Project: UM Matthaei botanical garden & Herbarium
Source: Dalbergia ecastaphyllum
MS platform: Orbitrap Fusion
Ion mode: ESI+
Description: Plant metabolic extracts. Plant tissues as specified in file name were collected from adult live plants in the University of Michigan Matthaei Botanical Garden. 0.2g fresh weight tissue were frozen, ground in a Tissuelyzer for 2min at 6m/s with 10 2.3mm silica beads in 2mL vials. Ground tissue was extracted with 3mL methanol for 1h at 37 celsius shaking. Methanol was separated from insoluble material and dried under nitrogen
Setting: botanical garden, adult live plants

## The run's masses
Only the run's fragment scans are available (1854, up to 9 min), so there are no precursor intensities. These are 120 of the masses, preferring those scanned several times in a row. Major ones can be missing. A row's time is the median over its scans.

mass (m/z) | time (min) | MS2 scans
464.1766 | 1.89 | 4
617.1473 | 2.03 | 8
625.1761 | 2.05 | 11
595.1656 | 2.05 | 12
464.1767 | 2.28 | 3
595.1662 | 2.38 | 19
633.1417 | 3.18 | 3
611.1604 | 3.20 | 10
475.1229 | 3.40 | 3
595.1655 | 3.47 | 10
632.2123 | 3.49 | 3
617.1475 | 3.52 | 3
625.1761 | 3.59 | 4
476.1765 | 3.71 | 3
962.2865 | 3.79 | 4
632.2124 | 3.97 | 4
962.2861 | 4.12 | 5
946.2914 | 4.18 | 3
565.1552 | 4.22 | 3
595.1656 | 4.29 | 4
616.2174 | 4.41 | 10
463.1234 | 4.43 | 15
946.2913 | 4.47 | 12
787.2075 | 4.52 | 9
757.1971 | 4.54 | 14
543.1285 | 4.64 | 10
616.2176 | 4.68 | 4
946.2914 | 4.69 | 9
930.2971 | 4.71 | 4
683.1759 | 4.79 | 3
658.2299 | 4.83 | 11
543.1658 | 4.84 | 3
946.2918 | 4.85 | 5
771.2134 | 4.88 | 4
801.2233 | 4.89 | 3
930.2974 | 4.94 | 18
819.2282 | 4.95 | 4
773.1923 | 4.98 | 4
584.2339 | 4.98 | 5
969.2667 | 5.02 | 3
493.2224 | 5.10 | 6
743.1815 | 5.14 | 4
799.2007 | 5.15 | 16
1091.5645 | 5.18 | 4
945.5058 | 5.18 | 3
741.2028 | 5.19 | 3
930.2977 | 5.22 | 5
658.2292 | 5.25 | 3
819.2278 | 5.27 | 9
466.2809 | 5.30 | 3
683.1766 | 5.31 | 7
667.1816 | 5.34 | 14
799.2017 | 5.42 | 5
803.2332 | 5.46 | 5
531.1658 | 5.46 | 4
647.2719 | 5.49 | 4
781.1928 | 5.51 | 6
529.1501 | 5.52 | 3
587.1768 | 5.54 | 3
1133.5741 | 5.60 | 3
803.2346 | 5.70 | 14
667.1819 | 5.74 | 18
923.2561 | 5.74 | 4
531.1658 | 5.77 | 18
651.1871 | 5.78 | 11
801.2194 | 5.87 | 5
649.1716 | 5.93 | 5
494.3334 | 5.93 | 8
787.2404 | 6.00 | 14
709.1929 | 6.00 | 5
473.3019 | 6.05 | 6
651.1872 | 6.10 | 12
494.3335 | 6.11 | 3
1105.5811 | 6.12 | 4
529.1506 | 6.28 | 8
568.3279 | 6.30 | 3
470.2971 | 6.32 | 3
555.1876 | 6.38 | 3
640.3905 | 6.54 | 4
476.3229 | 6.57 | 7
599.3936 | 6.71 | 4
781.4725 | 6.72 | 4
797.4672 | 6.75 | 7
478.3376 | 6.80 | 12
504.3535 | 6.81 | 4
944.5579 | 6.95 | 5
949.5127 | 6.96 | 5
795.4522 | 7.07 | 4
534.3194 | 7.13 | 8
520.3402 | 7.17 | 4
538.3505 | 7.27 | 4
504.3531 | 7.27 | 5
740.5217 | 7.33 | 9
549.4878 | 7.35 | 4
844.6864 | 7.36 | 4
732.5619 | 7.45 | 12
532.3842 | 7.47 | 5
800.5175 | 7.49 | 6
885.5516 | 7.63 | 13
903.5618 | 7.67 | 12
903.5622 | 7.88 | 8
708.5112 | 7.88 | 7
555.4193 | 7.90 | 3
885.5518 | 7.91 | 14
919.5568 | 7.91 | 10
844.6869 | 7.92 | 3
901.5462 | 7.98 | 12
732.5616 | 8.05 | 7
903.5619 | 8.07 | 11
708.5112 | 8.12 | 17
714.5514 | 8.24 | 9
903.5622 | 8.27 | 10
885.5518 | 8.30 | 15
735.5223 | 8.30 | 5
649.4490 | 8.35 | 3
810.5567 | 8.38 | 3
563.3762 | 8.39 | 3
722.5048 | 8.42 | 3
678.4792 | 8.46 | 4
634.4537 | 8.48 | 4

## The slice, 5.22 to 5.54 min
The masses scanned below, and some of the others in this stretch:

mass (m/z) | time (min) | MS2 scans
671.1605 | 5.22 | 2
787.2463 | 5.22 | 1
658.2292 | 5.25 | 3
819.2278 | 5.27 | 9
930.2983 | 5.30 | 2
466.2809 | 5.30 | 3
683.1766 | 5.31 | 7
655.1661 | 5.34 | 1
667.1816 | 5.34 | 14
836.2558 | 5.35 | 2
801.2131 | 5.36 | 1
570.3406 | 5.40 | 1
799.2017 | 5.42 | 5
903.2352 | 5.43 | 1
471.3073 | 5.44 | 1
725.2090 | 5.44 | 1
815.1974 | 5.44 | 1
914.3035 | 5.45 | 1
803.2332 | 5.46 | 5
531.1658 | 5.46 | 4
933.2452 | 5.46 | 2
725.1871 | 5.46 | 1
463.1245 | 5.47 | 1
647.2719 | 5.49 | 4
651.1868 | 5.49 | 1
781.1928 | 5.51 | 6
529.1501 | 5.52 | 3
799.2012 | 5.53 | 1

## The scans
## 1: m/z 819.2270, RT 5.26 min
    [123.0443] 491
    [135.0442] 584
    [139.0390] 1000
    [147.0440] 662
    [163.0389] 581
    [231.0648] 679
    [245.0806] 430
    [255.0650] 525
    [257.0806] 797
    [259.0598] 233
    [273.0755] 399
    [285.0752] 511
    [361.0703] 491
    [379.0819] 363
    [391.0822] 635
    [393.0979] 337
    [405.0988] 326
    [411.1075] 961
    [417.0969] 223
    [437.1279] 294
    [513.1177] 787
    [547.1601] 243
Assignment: [M+H]+ of C45H38O15; a weak lead is Oc1ccc(C2Oc3c4c(c(C5c6ccc(O)cc6OC(c6ccc(O)c(O)c6)C5O)c(O)c3C(c3ccc(O)cc3O)C2O)OC(c2ccc(O)c(O)c2)C(O)C4)cc1 or something close to it. Likely class: Flavonoids.
Assigned peaks: 123.0443 C7H7O2+ | 135.0442 C8H7O2+ | 139.0390 C7H7O3+ | 147.0440 C9H7O2+ | 163.0389 C9H7O3+ | 231.0648 C13H11O4+ | 245.0806 C14H13O4+ | 255.0650 C15H11O4+ | 257.0806 C15H13O4+ | 259.0598 C14H11O5+ | 273.0755 C15H13O5+ | 285.0752 C16H13O5+ | 361.0703 C21H13O6+ | 379.0819 C21H15O7+ | 391.0822 C22H15O7+ | 393.0979 C22H17O7+ | 411.1075 C22H19O8+ | 417.0969 C24H17O7+ | 437.1279 C17H25O13+ | 513.1177 C29H21O9+ | 547.1601 C30H27O10+

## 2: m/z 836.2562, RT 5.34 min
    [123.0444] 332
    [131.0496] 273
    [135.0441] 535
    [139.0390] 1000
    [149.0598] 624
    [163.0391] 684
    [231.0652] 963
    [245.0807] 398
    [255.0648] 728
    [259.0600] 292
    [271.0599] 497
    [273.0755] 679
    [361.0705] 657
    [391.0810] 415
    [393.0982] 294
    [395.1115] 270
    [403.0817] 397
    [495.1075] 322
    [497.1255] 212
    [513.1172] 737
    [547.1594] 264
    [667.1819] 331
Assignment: Appears at about the same time as scan 1, and together they fit one molecule, C45H38O15, as [M+H]+ there and [M+NH4]+ here. From this scan alone: Fragments with one fitting formula: 139.0390 C7H7O3+, 123.0444 C7H7O2+. Formula: undetermined. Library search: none.

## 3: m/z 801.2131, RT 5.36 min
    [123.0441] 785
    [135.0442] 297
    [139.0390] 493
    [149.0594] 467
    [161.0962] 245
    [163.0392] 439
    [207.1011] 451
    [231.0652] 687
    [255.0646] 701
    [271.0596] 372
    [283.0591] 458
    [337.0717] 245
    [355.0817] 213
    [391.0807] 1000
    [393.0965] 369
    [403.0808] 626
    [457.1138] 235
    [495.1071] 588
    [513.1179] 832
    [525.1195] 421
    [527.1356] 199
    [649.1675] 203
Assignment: Fragments with one fitting formula: 139.0390 C7H7O3+, 123.0441 C7H7O2+. Formula: undetermined. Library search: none.

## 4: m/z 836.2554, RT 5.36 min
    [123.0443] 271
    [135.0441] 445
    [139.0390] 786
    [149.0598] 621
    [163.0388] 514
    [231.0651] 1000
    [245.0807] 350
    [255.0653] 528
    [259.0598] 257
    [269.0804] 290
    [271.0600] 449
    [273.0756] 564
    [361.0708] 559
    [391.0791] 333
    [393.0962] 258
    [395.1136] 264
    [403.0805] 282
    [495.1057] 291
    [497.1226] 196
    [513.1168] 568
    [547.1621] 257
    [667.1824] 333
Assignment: Comes out with scan 1, and the two masses fit one molecule, C45H38O15, as [M+H]+ there and [M+NH4]+ here. So this ion is probably C45H42NO15+.
Assigned peaks: 123.0443 C7H7O2+ | 135.0441 C8H7O2+ | 139.0390 C7H7O3+ | 149.0598 C9H9O2+ | 163.0388 C9H7O3+ | 231.0651 C13H11O4+ | 245.0807 C14H13O4+ | 255.0653 C15H11O4+ | 259.0598 C14H11O5+ | 269.0804 C16H13O4+ | 271.0600 C15H11O5+ | 273.0756 C15H13O5+ | 361.0708 C21H13O6+ | 393.0962 C22H17O7+ | 395.1136 C22H19O7+ | 403.0805 C23H15O7+ | 497.1226 C29H21O8+ | 513.1168 C29H21O9+ | 547.1621 C33H25NO7+• | 667.1824 C37H31O12+

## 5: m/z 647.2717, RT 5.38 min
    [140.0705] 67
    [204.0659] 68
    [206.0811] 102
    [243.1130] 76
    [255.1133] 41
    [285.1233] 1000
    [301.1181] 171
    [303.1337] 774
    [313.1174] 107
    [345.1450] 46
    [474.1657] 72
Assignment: Ion formula probably C33H43O13+. This scan alone may not settle the call. Much of the strong signal is not assigned to this ion.

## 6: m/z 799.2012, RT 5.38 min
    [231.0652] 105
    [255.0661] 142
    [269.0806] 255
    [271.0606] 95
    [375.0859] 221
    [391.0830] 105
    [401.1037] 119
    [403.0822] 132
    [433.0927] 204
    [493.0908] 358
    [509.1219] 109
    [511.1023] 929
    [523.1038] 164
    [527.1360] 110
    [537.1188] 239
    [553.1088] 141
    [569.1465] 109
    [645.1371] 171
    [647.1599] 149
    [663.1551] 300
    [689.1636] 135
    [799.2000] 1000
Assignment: Ion formula probably C45H35O14+.
Assigned peaks: 231.0652 C13H11O4+ | 255.0661 C15H11O4+ | 269.0806 C16H13O4+ | 271.0606 C15H11O5+ | 375.0859 C22H15O6+ | 403.0822 C23H15O7+ | 433.0927 C24H17O8+ | 493.0908 C29H17O8+ | 509.1219 C30H21O8+ | 511.1023 C29H19O9+ | 523.1038 C30H19O9+ | 537.1188 C31H21O9+ | 689.1636 C39H29O12+ | 799.2000 C45H35O14+ precursor

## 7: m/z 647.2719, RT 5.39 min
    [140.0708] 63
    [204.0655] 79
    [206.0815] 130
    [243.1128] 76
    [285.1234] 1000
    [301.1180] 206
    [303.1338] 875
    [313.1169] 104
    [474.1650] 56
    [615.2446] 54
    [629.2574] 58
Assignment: Ion formula probably C33H43O13+. This scan alone may not settle the call. Much of the strong signal is not assigned to this ion.

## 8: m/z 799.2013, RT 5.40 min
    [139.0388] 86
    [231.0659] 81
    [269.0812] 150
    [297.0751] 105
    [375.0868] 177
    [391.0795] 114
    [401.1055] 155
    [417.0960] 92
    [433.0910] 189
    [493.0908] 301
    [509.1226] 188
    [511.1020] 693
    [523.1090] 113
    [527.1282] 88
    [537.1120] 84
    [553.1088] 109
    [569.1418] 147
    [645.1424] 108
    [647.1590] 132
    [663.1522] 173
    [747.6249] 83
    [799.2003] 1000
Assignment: Ion formula probably C45H35O14+.
Assigned peaks: 139.0388 C7H7O3+ | 231.0659 C13H11O4+ | 269.0812 C16H13O4+ | 297.0751 C17H13O5+ | 375.0868 C22H15O6+ | 417.0960 C24H17O7+ | 433.0910 C24H17O8+ | 493.0908 C29H17O8+ | 509.1226 C30H21O8+ | 511.1020 C29H19O9+ | 523.1090 C23H23O14+ | 527.1282 C37H19O4+ | 799.2003 C45H35O14+ precursor

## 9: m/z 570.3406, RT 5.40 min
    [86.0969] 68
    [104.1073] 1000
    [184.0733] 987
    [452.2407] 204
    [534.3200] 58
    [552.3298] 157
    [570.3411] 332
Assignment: Tentatively the lipid LPC 18:1;O3 (C26H52NO10P, [M+H]+).
Assigned peaks: 86.0969 C5H12N+ | 104.1073 C5H14NO+ | 184.0733 C5H15NO4P+ | 452.2407 C20H39NO8P+ | 534.3200 C26H49NO8P+ (loss of 2 H2O) | 552.3298 C26H51NO9P+ (loss of H2O) | 570.3411 C26H53NO10P+ precursor

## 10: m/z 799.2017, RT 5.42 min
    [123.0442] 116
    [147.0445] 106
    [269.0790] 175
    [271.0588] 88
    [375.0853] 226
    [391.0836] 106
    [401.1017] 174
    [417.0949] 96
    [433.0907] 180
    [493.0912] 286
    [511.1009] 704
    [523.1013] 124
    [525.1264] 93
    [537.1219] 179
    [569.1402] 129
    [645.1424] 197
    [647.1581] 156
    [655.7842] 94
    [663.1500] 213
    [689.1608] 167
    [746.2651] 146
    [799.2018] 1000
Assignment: Ion formula probably C45H35O14+.

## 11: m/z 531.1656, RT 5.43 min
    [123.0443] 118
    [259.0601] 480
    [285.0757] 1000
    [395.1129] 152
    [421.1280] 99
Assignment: Ion C30H27O9+, likely [M+H]+ of C30H26O9; structure open. Likely class: Flavonoids.
Chance of each structure for C30H26O9 [M+H]+: Oc1ccc(C2Oc3c(c(O)cc(O)c3C3CC(c4ccc(O)c(O)c4)Oc4cc(O)ccc43)CC2O)cc1 (in silico) (6%) | Oc1ccc2c(c1)OC(c1ccc(O)c(O)c1)CC2c1c(O)cc(O)c2c1OC(c1ccc(O)c(O)c1)CC2 (in silico) (4%) | Oc1ccc(C2Oc3c(c(O)cc(O)c3C3c4ccc(O)cc4OC(c4ccc(O)cc4)C3O)CC2O)cc1 (3%) | something else (87%)
Assigned peaks: 123.0443 C7H7O2+ | 259.0601 C14H11O5+ | 285.0757 C16H13O5+ | 395.1129 C22H19O7+ | 421.1280 C24H21O7+

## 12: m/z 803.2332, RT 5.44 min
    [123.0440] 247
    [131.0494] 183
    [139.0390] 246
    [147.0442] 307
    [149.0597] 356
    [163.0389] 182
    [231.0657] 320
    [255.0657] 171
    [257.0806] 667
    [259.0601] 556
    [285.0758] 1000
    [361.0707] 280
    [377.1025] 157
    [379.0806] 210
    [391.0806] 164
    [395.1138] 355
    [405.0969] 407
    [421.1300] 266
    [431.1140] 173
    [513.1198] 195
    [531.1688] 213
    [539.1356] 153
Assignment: Ion C45H39O14+, likely [M+H]+ of C45H38O14; structure open.
Assigned peaks: 123.0440 C7H7O2+ | 131.0494 C9H7O+ | 139.0390 C7H7O3+ | 147.0442 C9H7O2+ | 149.0597 C9H9O2+ | 163.0389 C9H7O3+ | 231.0657 C13H11O4+ | 255.0657 C15H11O4+ | 257.0806 C15H13O4+ | 259.0601 C14H11O5+ | 285.0758 C16H13O5+ | 361.0707 C21H13O6+ | 377.1025 C22H17O6+ | 379.0806 C21H15O7+ | 391.0806 C22H15O7+ | 395.1138 C22H19O7+ | 405.0969 C23H17O7+ | 431.1140 C25H19O7+ | 513.1198 C29H21O9+

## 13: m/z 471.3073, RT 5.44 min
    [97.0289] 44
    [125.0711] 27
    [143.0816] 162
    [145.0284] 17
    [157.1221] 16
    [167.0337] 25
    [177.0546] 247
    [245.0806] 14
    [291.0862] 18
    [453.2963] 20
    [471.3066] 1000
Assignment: Fragments with one fitting formula: 157.1221 C9H17O2+, 143.0816 C6H11N2O2+, 125.0711 C6H9N2O+. Formula: undetermined. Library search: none.

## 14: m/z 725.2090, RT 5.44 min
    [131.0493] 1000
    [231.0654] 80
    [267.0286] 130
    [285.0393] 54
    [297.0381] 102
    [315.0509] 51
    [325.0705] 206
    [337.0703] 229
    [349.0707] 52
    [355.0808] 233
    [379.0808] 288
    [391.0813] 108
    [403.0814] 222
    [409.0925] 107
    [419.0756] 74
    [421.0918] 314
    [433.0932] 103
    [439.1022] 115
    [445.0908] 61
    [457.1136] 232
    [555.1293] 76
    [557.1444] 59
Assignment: Ion formula probably C36H37O16+. This scan alone may not settle the call.
Assigned peaks: 131.0493 C9H7O+ | 231.0654 C13H11O4+ | 285.0393 C15H9O6+ | 315.0509 C16H11O7+ | 325.0705 C18H13O6+ | 337.0703 C19H13O6+ | 349.0707 C20H13O6+ | 355.0808 C19H15O7+ | 379.0808 C21H15O7+ | 391.0813 C22H15O7+ | 403.0814 C23H15O7+ | 409.0925 C22H17O8+ | 419.0756 C23H15O8+ | 421.0918 C23H17O8+ | 433.0932 C24H17O8+ | 439.1022 C23H19O9+ | 445.0908 C25H17O8+ | 457.1136 C23H21O10+ | 557.1444 C31H25O10+

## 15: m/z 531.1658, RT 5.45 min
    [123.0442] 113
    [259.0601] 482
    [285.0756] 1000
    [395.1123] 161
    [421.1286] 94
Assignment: Ion C30H27O9+, likely [M+H]+ of C30H26O9; structure open. Likely class: Flavonoids.
Chance of each structure for C30H26O9 [M+H]+: Oc1ccc(C2Oc3c(c(O)cc(O)c3C3CC(c4ccc(O)c(O)c4)Oc4cc(O)ccc43)CC2O)cc1 (in silico) (6%) | Oc1ccc2c(c1)OC(c1ccc(O)c(O)c1)CC2c1c(O)cc(O)c2c1OC(c1ccc(O)c(O)c1)CC2 (in silico) (4%) | Oc1ccc(C2Oc3c(c(O)cc(O)c3C3c4ccc(O)cc4OC(c4ccc(O)cc4)C3O)CC2O)cc1 (3%) | something else (87%)
Assigned peaks: 123.0442 C7H7O2+ | 259.0601 C14H11O5+ | 285.0756 C16H13O5+ | 395.1123 C22H19O7+ | 421.1286 C24H21O7+

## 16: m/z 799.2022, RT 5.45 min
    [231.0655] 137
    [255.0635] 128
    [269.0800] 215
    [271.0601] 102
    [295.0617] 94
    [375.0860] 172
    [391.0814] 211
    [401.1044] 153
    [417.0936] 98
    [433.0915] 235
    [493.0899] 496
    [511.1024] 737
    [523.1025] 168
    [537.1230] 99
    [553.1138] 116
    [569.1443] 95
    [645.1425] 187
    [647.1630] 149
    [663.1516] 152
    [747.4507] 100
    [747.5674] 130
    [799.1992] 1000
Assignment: Ion formula probably C45H35O14+.
Assigned peaks: 231.0655 C13H11O4+ | 269.0800 C16H13O4+ | 271.0601 C15H11O5+ | 375.0860 C22H15O6+ | 391.0814 C22H15O7+ | 433.0915 C24H17O8+ | 511.1024 C29H19O9+ | 523.1025 C30H19O9+ | 553.1138 C31H21O10+ | 569.1443 C32H25O10+ | 663.1516 C37H27O12+ | 799.1992 C45H35O14+ precursor

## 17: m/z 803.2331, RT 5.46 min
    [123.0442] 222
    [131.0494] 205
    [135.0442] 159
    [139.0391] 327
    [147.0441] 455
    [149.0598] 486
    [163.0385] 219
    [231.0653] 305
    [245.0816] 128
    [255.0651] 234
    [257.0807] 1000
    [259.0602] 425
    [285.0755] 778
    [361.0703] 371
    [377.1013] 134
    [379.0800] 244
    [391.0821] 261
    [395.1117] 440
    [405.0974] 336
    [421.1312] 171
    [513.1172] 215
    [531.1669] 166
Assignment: Ion C45H39O14+, likely [M+H]+ of C45H38O14; structure open.
Assigned peaks: 123.0442 C7H7O2+ | 131.0494 C9H7O+ | 135.0442 C8H7O2+ | 139.0391 C7H7O3+ | 147.0441 C9H7O2+ | 149.0598 C9H9O2+ | 163.0385 C9H7O3+ | 231.0653 C13H11O4+ | 245.0816 C14H13O4+ | 255.0651 C15H11O4+ | 257.0807 C15H13O4+ | 259.0602 C14H11O5+ | 285.0755 C16H13O5+ | 361.0703 C21H13O6+ | 377.1013 C22H17O6+ | 391.0821 C22H15O7+ | 395.1117 C22H19O7+ | 405.0974 C23H17O7+ | 513.1172 C29H21O9+

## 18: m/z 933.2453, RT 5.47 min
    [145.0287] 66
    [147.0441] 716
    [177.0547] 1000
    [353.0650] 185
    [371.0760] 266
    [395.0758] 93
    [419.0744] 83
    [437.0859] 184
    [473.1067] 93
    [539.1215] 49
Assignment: Ion C46H45O21+, likely [M+H]+ of C46H44O21; structure open. Likely class: Flavonoids.
Assigned peaks: 145.0287 C9H5O2+ | 147.0441 C9H7O2+ | 177.0547 C10H9O3+ | 353.0650 C19H13O7+ | 371.0760 C19H15O8+ | 395.0758 C21H15O8+ | 437.0859 C23H17O9+ | 473.1067 C23H21O11+

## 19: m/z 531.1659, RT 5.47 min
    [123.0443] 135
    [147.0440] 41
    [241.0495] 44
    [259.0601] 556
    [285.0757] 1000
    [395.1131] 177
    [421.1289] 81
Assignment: Ion C30H27O9+, likely [M+H]+ of C30H26O9; structure open. Likely class: Flavonoids.
Chance of each structure for C30H26O9 [M+H]+: Oc1ccc(C2Oc3c(c(O)cc(O)c3C3CC(c4ccc(O)c(O)c4)Oc4cc(O)ccc43)CC2O)cc1 (in silico) (6%) | Oc1ccc2c(c1)OC(c1ccc(O)c(O)c1)CC2c1c(O)cc(O)c2c1OC(c1ccc(O)c(O)c1)CC2 (in silico) (4%) | Oc1ccc(C2Oc3c(c(O)cc(O)c3C3c4ccc(O)cc4OC(c4ccc(O)cc4)C3O)CC2O)cc1 (3%) | something else (87%)
Assigned peaks: 123.0443 C7H7O2+ | 147.0440 C9H7O2+ | 241.0495 C14H9O4+ | 259.0601 C14H11O5+ | 285.0757 C16H13O5+ | 395.1131 C22H19O7+ | 421.1289 C24H21O7+

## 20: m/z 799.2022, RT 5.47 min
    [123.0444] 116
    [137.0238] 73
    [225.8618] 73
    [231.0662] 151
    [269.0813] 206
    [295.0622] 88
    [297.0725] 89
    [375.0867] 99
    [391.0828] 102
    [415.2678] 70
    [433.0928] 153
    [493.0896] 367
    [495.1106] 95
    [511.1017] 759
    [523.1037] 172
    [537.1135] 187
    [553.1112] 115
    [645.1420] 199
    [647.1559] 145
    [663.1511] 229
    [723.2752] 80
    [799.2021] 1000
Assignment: Ion formula probably C45H35O14+.
Assigned peaks: 123.0444 C7H7O2+ | 137.0238 C7H5O3+ | 231.0662 C13H11O4+ | 269.0813 C16H13O4+ | 375.0867 C22H15O6+ | 433.0928 C24H17O8+ | 511.1017 C29H19O9+ | 523.1037 C30H19O9+ | 647.1559 C37H27O11+ | 663.1511 C37H27O12+ | 799.2021 C45H35O14+ precursor

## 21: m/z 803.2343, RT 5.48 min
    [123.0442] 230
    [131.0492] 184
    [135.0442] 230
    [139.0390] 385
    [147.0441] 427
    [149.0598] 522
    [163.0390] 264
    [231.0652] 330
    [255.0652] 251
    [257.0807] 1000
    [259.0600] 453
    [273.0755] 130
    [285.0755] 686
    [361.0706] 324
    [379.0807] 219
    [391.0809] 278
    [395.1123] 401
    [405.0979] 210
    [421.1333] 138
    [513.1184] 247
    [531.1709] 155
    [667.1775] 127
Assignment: Ion C45H39O14+, likely [M+H]+ of C45H38O14; structure open.
Assigned peaks: 123.0442 C7H7O2+ | 131.0492 C9H7O+ | 135.0442 C8H7O2+ | 139.0390 C7H7O3+ | 147.0441 C9H7O2+ | 149.0598 C9H9O2+ | 163.0390 C9H7O3+ | 231.0652 C13H11O4+ | 255.0652 C15H11O4+ | 257.0807 C15H13O4+ | 259.0600 C14H11O5+ | 273.0755 C15H13O5+ | 285.0755 C16H13O5+ | 361.0706 C21H13O6+ | 379.0807 C21H15O7+ | 391.0809 C22H15O7+ | 395.1123 C22H19O7+ | 405.0979 C23H17O7+ | 421.1333 C17H25O12+ | 513.1184 C29H21O9+

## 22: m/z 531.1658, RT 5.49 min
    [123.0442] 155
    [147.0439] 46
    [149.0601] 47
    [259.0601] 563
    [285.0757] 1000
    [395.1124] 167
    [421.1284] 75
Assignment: Ion C30H27O9+, likely [M+H]+ of C30H26O9; structure open. Likely class: Flavonoids.
Chance of each structure for C30H26O9 [M+H]+: Oc1ccc(C2Oc3c(c(O)cc(O)c3C3CC(c4ccc(O)c(O)c4)Oc4cc(O)ccc43)CC2O)cc1 (in silico) (6%) | Oc1ccc2c(c1)OC(c1ccc(O)c(O)c1)CC2c1c(O)cc(O)c2c1OC(c1ccc(O)c(O)c1)CC2 (in silico) (4%) | Oc1ccc(C2Oc3c(c(O)cc(O)c3C3c4ccc(O)cc4OC(c4ccc(O)cc4)C3O)CC2O)cc1 (3%) | something else (87%)
Assigned peaks: 123.0442 C7H7O2+ | 147.0439 C9H7O2+ | 149.0601 C9H9O2+ | 259.0601 C14H11O5+ | 285.0757 C16H13O5+ | 395.1124 C22H19O7+ | 421.1284 C24H21O7+

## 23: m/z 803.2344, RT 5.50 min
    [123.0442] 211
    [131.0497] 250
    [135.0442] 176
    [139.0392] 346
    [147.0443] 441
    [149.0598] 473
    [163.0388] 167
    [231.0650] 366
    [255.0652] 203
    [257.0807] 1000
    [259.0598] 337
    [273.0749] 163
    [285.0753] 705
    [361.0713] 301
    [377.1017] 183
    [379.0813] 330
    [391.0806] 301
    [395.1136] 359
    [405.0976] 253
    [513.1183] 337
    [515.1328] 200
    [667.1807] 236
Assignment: Ion C45H39O14+, likely [M+H]+ of C45H38O14; structure open.
Assigned peaks: 123.0442 C7H7O2+ | 131.0497 C9H7O+ | 135.0442 C8H7O2+ | 139.0392 C7H7O3+ | 147.0443 C9H7O2+ | 149.0598 C9H9O2+ | 163.0388 C9H7O3+ | 231.0650 C13H11O4+ | 255.0652 C15H11O4+ | 257.0807 C15H13O4+ | 259.0598 C14H11O5+ | 273.0749 C15H13O5+ | 285.0753 C16H13O5+ | 361.0713 C21H13O6+ | 377.1017 C22H17O6+ | 379.0813 C21H15O7+ | 391.0806 C22H15O7+ | 395.1136 C22H19O7+ | 405.0976 C23H17O7+ | 513.1183 C29H21O9+ | 515.1328 C29H23O9+ | 667.1807 C37H31O12+

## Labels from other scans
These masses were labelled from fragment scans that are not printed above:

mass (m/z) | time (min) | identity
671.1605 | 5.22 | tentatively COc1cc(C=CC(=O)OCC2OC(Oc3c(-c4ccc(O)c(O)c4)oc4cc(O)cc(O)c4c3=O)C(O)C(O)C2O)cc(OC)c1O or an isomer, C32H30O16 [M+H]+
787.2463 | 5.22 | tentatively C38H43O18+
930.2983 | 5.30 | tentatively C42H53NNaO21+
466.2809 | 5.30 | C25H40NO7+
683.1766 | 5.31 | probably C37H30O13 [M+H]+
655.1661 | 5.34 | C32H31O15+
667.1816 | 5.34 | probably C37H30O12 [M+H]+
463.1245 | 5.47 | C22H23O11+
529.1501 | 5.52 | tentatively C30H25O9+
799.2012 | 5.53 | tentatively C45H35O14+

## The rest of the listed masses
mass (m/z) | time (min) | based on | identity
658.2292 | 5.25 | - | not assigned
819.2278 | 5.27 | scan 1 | tentatively Oc1ccc(C2Oc3c4c(c(C5c6ccc(O)cc6OC(c6ccc(O)c(O)c6)C5O)c(O)c3C(c3ccc(O)cc3O)C2O)OC(c2ccc(O)c(O)c2)C(O)C4)cc1 or an isomer, C45H38O15 [M+H]+
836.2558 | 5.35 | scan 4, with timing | probably [M+NH4]+ of the molecule that gives 819.2278 (C45H38O15)
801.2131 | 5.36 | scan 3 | not assigned
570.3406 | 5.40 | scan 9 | tentatively LPC 18:1;O3, C26H52NO10P [M+H]+
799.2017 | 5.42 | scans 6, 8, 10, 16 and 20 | tentatively C45H35O14+
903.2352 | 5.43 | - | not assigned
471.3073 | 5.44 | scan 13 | not assigned
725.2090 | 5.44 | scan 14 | tentatively C36H37O16+
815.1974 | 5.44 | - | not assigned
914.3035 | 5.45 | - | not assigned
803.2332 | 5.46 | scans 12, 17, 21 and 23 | probably C45H38O14 [M+H]+
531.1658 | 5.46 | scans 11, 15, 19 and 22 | probably C30H26O9 [M+H]+
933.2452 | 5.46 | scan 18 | probably C46H44O21 [M+H]+
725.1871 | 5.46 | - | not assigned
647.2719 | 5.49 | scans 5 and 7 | tentatively C33H43O13+ (the spectrum may be mixed)
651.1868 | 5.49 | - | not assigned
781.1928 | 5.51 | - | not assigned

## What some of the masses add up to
- At 5.27 min, 2 masses probably come from one molecule, tentatively Oc1ccc(C2Oc3c4c(c(C5c6ccc(O)cc6OC(c6ccc(O)c(O)c6)C5O)c(O)c3C(c3ccc(O)cc3O)C2O)OC(c2ccc(O)c(O)c2)C(O)C4)cc1 or an isomer (C45H38O15): 819.2278 [M+H]+ and 836.2558 [M+NH4]+.